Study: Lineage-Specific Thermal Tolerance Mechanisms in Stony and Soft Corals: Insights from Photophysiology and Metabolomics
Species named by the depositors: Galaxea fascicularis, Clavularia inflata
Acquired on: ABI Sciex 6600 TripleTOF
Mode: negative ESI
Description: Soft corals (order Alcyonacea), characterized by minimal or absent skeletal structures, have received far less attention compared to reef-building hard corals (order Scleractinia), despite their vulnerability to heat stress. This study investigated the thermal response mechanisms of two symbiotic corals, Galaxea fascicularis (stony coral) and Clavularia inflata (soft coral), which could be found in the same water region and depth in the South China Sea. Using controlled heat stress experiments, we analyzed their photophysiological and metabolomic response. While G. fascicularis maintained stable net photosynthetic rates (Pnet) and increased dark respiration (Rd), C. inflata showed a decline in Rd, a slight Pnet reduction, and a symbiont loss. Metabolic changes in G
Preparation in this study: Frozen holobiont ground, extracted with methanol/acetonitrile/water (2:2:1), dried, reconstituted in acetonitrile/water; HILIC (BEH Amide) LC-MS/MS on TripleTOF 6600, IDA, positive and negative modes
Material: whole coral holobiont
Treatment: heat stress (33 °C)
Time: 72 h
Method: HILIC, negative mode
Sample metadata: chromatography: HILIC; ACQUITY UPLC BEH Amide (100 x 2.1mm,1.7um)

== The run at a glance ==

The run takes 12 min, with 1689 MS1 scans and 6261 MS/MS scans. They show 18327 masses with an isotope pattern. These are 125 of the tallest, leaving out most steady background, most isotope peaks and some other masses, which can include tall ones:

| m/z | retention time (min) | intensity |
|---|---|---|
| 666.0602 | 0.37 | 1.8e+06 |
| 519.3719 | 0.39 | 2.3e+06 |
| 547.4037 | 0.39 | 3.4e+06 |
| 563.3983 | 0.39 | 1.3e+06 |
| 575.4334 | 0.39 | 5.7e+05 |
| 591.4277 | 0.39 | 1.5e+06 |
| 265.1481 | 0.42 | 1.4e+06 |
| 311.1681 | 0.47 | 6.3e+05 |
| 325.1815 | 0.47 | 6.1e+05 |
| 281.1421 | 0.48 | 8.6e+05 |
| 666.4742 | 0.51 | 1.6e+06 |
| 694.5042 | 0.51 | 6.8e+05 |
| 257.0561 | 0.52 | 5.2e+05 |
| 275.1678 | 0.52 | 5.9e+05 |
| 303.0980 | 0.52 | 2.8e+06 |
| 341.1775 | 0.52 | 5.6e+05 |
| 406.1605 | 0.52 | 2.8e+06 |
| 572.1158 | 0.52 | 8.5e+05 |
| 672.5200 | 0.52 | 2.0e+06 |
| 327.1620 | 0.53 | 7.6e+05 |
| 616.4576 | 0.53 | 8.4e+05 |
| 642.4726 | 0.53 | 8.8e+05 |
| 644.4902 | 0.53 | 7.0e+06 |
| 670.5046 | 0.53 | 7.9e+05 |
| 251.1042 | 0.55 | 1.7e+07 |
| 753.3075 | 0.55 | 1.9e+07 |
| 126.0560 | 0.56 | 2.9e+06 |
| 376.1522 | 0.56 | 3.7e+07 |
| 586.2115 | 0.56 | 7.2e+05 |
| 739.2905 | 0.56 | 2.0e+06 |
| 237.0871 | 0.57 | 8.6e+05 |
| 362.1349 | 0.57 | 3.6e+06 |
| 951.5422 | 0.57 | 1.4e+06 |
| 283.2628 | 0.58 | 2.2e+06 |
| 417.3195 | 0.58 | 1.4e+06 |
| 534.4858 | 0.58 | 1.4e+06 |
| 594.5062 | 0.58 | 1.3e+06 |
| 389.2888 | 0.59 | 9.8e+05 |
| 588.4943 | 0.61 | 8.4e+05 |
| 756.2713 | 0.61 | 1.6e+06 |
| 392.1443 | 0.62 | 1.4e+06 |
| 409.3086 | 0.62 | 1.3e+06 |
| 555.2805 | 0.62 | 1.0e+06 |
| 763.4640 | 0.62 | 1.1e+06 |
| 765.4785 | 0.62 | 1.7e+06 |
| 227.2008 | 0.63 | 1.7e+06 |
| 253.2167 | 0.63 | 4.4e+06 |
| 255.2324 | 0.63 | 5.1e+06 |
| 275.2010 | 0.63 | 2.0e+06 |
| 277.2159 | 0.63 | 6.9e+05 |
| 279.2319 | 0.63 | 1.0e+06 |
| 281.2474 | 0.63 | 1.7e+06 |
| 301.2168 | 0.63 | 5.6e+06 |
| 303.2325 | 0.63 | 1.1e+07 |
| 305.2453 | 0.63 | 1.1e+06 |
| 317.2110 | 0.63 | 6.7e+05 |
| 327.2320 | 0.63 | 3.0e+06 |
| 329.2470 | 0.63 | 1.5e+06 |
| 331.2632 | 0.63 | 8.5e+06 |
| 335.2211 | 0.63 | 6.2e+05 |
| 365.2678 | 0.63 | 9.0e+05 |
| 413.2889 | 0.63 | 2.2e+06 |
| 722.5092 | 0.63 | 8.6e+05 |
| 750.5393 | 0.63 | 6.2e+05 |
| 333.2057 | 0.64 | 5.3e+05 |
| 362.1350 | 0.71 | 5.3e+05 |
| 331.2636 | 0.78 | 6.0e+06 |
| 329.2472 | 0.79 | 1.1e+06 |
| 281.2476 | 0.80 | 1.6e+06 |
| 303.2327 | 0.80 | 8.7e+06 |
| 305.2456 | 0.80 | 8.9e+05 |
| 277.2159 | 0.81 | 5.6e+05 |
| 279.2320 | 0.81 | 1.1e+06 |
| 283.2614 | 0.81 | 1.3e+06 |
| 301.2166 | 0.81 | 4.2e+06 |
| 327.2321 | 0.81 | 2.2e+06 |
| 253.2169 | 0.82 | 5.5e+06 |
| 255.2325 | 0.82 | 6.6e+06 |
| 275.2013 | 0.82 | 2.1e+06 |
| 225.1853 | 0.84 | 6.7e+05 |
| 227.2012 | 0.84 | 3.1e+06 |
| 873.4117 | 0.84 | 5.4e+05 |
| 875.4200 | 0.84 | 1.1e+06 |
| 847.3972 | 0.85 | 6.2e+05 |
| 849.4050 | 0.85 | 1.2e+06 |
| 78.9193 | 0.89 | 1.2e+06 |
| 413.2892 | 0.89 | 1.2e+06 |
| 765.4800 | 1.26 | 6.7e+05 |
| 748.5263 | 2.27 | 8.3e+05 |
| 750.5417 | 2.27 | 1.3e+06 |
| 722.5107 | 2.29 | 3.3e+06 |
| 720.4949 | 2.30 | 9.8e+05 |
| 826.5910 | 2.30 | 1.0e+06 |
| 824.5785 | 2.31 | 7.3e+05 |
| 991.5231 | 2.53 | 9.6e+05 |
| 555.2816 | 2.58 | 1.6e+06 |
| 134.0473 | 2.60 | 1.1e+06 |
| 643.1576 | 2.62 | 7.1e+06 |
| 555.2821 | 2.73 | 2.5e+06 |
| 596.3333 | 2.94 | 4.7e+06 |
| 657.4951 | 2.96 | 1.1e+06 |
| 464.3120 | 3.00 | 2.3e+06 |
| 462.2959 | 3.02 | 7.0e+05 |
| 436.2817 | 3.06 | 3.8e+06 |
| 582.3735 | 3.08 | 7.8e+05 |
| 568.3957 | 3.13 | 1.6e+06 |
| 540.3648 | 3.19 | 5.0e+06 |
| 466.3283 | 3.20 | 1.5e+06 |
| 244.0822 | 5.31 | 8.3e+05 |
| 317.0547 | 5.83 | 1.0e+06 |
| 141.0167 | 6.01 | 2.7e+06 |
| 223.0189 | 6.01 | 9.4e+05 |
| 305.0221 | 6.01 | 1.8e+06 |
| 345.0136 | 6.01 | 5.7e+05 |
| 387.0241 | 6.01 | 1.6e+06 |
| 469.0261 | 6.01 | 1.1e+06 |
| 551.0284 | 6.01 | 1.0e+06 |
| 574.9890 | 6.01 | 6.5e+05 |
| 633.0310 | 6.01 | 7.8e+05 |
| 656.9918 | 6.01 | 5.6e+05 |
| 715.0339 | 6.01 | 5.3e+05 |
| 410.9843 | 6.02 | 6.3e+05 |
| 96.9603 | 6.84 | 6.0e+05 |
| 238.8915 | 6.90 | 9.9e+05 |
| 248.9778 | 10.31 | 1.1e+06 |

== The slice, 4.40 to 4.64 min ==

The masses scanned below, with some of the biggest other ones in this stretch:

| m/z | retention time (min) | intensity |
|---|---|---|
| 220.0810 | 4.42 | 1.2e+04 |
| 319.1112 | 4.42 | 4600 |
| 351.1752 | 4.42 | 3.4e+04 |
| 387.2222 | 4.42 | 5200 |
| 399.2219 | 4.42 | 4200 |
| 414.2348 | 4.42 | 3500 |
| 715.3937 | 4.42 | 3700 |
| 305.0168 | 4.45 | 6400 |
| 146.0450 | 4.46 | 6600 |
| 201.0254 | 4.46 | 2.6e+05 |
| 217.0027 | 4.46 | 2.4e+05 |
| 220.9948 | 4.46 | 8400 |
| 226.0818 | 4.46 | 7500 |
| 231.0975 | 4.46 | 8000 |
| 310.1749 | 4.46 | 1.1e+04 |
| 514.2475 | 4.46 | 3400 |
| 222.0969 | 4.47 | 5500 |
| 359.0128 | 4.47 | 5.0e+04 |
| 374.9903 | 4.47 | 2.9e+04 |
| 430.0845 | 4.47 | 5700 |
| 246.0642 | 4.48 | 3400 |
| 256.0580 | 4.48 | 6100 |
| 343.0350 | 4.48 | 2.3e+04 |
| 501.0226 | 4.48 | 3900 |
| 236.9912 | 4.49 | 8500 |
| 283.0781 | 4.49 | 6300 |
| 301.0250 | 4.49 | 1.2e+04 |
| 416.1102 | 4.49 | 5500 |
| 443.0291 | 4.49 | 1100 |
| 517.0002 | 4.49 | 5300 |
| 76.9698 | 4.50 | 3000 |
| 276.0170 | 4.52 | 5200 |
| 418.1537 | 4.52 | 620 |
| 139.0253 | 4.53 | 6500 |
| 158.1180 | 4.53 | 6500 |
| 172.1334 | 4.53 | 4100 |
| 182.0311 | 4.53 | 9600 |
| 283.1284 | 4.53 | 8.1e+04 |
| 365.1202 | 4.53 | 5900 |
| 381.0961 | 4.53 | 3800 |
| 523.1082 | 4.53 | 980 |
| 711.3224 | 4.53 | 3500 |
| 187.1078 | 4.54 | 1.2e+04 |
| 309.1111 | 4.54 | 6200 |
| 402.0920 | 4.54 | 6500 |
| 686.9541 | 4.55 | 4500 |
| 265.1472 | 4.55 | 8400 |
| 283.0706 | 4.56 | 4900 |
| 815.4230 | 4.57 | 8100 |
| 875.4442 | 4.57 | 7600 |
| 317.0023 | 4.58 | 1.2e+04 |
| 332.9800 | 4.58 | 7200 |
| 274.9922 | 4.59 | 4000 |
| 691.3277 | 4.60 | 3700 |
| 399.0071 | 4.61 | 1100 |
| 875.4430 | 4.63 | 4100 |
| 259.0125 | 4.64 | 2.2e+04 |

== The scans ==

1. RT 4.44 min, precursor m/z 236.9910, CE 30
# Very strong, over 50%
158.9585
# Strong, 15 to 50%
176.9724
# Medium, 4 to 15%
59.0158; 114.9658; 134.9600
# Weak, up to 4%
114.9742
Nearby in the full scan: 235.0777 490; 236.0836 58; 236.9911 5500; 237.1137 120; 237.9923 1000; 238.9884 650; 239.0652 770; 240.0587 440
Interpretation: Reads as inorganic or metal-containing ion.

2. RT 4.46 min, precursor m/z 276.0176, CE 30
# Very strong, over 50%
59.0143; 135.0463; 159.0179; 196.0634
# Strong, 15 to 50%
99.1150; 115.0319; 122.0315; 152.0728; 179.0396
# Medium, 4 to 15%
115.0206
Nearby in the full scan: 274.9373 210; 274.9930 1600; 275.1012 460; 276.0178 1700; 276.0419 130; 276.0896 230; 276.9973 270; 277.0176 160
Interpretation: Ion formula C9H10NO7S-; adduct and structure open. This scan alone may not settle the call.

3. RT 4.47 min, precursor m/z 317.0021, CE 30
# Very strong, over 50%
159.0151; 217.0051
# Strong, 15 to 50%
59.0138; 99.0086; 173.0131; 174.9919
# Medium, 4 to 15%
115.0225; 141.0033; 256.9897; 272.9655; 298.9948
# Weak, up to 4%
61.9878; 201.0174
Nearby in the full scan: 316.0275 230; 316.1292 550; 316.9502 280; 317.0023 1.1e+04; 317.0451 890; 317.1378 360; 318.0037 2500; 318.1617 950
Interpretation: Formula candidates: C11H4F3N2O6-, score 0.89. The first would be C11H5F3N2O6 as [M-H]-. Small ions: 99.0086 C4H3O3-, 59.0138 C2H3O2-.

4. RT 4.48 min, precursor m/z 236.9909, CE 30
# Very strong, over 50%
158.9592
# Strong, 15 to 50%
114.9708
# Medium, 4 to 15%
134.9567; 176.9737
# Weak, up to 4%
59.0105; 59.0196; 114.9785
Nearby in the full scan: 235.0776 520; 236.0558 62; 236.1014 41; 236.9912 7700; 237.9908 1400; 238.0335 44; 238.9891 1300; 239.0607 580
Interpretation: Reads as inorganic or metal-containing ion.

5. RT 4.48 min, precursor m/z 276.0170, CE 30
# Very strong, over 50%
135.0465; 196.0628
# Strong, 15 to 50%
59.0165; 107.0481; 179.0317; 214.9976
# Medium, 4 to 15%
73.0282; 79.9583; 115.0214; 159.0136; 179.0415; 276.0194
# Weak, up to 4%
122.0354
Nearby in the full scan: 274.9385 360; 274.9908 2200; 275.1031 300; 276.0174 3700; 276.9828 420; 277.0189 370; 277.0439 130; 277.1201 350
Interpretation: Tentative composition C9H10NO7S-. This scan alone may not settle the call.

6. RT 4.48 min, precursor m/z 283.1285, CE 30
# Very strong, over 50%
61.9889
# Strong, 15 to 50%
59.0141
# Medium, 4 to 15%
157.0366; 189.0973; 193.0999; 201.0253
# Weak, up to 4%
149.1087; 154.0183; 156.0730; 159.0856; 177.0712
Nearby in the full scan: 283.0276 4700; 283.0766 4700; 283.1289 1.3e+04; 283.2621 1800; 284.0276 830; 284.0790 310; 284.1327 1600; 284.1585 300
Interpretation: Formula candidates: C13H19N2O5-, score 0.53. Small ions: 59.0141 C2H3O2-.

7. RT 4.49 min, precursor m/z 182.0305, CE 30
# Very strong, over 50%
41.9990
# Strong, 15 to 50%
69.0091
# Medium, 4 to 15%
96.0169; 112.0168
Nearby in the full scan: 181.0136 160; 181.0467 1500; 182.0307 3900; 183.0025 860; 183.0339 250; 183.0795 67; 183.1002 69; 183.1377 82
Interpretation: C5H4N5O3-; most likely C5H5N5O3 as [M-H]-. No structure assigned.
Peak formulas, by exact mass:
  m/z 69.0091 C2HN2O-
  m/z 41.9990 CNO-
Candidates for C5H5N5O3 [M-H]-, with the chance of each:
  0.23 Spiroiminodihydantoin, NC1=NC2(NC(=O)NC2=O)C(=O)N1
  0.12 5-amino-3,7-dihydropurine-2,6,8-trione, NC12NC(=O)N=C1NC(=O)NC2=O
  0.05 2-amino-4-hydroxy-1,9-dihydropurine-6,8-dione, NC1=NC2(O)NC(=O)N=C2C(=O)N1
  0.60 other

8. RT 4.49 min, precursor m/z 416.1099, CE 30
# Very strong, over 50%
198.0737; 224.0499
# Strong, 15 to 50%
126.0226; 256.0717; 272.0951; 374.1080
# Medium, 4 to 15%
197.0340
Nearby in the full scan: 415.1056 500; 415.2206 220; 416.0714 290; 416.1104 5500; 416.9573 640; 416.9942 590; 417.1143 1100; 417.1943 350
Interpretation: Formula candidates: C20H22N3O3S2-, score 0.63. The first would be C20H23N3O3S2 as [M-H]-. Assuming C20H22N3O3S2-: peaks explained: 256.0717 C13H10N3O3-, 126.0226 C2H8NO3S-.

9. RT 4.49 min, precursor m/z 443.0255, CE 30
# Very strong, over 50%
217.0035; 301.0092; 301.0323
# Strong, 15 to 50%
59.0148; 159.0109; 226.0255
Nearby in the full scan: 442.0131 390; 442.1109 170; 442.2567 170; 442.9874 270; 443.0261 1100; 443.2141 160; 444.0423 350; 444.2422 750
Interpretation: Formula candidates: C12H17N2O12P2-, score 0.44.

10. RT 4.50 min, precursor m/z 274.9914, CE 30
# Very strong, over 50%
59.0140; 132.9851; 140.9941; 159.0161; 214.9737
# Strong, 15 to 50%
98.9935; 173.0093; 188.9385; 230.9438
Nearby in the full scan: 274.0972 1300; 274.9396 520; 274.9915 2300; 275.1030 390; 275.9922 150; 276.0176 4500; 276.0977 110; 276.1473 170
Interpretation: Reads as inorganic or metal-containing ion. This scan alone may not settle the call.

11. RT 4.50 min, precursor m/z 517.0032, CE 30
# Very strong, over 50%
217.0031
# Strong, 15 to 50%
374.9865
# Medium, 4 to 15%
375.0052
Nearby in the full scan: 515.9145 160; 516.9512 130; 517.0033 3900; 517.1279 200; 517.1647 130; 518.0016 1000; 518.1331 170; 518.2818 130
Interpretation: Reads as metal adduct ion.

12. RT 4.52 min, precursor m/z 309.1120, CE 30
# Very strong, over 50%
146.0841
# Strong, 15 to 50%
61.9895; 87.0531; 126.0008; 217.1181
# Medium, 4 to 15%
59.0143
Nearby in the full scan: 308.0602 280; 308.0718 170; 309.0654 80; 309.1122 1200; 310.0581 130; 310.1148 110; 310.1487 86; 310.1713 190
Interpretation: Ion formula C11H21N2O6S-; adduct and structure open. Class: Carboxylic acids and derivatives. This scan alone may not settle the call.
Peak formulas, by exact mass:
  m/z 217.1181 C9H17N2O4- loss of C2H4O2S
  m/z 146.0841 C9H10N2-•
  m/z 126.0008 C5H4NOS-
  m/z 59.0143 C2H3O2-

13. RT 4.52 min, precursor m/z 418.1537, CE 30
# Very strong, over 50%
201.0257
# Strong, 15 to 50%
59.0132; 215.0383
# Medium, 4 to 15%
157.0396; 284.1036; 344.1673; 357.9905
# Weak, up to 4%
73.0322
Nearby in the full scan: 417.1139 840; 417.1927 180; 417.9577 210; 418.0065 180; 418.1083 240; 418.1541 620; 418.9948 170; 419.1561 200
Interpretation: Small ions: 59.0132 C2H3O2-. The spectrum may be mixed.

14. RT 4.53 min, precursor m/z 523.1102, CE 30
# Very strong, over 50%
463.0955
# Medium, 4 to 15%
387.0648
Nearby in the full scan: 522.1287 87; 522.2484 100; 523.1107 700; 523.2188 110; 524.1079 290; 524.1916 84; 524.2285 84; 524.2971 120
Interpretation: Tentative composition C23H23O14-. This scan alone may not settle the call. Much of the strong signal is not assigned to this ion.

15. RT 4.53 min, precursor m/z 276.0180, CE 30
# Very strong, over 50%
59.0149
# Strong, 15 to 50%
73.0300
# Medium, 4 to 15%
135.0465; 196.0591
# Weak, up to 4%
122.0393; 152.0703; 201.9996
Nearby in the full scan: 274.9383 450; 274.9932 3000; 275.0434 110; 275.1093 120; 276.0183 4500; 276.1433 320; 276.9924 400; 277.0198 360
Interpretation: Tentative composition C9H10NO7S-. This scan alone may not settle the call.

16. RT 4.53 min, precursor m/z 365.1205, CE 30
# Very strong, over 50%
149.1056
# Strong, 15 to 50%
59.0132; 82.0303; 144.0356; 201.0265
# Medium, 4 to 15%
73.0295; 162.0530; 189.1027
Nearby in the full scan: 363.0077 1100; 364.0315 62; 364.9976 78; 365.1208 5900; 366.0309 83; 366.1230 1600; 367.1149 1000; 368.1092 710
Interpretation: Small ions: 82.0303 C4H4NO-, 73.0295 C3H5O2-, 59.0132 C2H3O2-.

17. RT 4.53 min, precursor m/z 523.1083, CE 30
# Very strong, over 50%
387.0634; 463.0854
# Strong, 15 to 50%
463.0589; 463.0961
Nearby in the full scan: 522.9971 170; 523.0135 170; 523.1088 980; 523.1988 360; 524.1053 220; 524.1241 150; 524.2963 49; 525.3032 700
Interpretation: Tentative composition C23H23O14-. This scan alone may not settle the call. Much of the strong signal is not assigned to this ion.

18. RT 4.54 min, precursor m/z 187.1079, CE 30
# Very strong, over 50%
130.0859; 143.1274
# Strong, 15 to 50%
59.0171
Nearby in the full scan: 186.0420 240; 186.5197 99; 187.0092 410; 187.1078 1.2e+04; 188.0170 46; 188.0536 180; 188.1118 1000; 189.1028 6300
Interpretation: Tentative composition C8H15N2O3-. This scan alone may not settle the call.

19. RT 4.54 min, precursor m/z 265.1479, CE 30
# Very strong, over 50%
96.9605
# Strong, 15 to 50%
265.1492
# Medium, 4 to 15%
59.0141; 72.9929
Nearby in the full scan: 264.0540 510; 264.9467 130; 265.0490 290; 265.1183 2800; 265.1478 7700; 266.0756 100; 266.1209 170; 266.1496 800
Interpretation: C12H25O4S-; most likely C12H26O4S as [M-H]-. No structure assigned. Class: Organic sulfuric acids and derivatives.
Peak formulas, by exact mass:
  m/z 265.1492 precursor
  m/z 96.9605 HO4S-
  m/z 72.9929 C2HO3-
  m/z 59.0141 C2H3O2-

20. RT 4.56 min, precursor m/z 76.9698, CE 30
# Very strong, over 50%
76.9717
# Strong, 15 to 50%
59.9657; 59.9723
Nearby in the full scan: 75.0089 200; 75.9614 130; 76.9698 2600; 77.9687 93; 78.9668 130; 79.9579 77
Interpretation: Reads as inorganic or metal-containing ion.

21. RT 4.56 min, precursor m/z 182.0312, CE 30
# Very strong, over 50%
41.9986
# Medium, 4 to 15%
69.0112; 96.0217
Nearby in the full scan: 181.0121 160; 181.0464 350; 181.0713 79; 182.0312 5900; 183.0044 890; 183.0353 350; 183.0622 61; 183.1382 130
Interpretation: C5H4N5O3-; most likely C5H5N5O3 as [M-H]-. No structure assigned.
Peak formulas, by exact mass:
  m/z 41.9986 CNO-
Candidates for C5H5N5O3 [M-H]-, with the chance of each:
  0.23 Spiroiminodihydantoin, NC1=NC2(NC(=O)NC2=O)C(=O)N1
  0.12 5-amino-3,7-dihydropurine-2,6,8-trione, NC12NC(=O)N=C1NC(=O)NC2=O
  0.05 2-amino-4-hydroxy-1,9-dihydropurine-6,8-dione, NC1=NC2(O)NC(=O)N=C2C(=O)N1
  0.60 other

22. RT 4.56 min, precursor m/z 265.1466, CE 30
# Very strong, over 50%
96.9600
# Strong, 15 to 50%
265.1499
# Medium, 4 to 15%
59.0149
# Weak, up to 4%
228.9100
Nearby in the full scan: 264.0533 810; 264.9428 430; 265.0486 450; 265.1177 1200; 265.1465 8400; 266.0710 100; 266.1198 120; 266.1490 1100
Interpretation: C12H25O4S-; most likely C12H26O4S as [M-H]-. No structure assigned. Class: Organic sulfuric acids and derivatives.
Peak formulas, by exact mass:
  m/z 265.1499 precursor
  m/z 96.9600 HO4S-

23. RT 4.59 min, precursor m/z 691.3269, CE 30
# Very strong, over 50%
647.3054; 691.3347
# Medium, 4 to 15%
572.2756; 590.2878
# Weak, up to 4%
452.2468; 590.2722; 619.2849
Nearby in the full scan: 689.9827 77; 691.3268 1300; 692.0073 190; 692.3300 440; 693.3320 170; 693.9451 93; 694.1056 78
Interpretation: Formula candidates: C40H51O8S-, score 0.11.

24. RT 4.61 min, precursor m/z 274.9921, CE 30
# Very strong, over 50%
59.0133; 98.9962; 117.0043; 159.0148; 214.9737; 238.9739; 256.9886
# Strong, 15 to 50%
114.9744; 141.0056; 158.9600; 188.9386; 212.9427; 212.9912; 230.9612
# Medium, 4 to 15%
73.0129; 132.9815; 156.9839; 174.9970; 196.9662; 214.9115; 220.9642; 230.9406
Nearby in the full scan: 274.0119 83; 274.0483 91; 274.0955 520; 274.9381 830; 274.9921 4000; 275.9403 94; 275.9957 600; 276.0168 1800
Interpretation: Reads as inorganic or metal-containing ion. This scan alone may not settle the call.

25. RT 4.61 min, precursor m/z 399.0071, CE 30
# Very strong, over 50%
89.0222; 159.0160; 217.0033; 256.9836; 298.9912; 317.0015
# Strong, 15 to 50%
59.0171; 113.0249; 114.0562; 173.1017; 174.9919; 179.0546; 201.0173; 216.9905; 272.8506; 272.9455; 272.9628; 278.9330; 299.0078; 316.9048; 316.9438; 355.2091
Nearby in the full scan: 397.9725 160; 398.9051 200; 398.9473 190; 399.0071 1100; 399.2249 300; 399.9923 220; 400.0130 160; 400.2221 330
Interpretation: Formula candidates: C13H11N4O7S2-, score 0.11. Small ions: 114.0562 C5H8NO2-, 113.0249 C5H5O3-. The spectrum may be mixed.

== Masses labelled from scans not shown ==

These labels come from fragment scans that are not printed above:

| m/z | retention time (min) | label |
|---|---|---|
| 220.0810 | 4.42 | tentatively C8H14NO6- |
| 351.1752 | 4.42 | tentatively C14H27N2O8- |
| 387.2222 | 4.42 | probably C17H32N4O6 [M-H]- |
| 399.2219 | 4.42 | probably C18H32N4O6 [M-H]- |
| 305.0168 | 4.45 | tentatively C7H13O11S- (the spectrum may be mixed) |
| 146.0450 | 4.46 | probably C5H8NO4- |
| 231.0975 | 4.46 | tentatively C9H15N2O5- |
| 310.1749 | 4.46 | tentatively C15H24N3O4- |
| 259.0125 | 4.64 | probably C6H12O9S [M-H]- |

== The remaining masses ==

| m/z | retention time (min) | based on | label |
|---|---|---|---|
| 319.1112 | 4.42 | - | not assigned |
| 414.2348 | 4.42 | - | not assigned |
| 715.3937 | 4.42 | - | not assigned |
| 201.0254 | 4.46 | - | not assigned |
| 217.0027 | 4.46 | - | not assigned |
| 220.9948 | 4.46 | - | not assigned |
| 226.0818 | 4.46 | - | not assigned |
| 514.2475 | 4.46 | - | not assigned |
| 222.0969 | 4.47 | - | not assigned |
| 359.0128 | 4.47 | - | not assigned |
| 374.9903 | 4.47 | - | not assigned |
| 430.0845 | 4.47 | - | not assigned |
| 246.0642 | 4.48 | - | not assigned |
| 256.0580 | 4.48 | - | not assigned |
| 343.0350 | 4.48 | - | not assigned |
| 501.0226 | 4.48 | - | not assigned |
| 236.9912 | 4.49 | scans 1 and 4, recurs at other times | probably an inorganic or metal-containing ion (perhaps background, or a peak's tail) |
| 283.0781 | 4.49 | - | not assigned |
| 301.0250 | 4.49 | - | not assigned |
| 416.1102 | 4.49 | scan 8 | not assigned |
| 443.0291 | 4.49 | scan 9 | not assigned |
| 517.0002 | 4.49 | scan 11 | probably a metal adduct ion |
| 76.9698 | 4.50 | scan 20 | probably an inorganic or metal-containing ion |
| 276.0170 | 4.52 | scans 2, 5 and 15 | probably C9H10NO7S- |
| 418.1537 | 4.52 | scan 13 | not assigned |
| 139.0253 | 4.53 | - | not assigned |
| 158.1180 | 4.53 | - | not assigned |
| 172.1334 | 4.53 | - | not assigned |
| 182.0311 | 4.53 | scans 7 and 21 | probably C5H5N5O3 [M-H]- |
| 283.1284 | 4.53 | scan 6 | not assigned |
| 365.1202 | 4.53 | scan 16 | not assigned |
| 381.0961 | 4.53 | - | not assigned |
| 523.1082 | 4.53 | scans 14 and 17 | tentatively C23H23O14- (the spectrum may be mixed) |
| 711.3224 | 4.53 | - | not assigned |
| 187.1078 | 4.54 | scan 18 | tentatively C8H15N2O3- |
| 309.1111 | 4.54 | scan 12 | probably C11H21N2O6S- |
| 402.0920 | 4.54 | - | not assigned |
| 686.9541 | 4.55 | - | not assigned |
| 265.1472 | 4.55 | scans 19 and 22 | probably C12H26O4S [M-H]- |
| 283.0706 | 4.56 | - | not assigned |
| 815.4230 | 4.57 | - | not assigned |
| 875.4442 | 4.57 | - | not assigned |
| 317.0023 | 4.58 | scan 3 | not assigned |
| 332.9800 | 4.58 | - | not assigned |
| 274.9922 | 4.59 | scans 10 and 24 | probably an inorganic or metal-containing ion |
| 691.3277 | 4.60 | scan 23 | not assigned |
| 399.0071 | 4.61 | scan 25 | not assigned |
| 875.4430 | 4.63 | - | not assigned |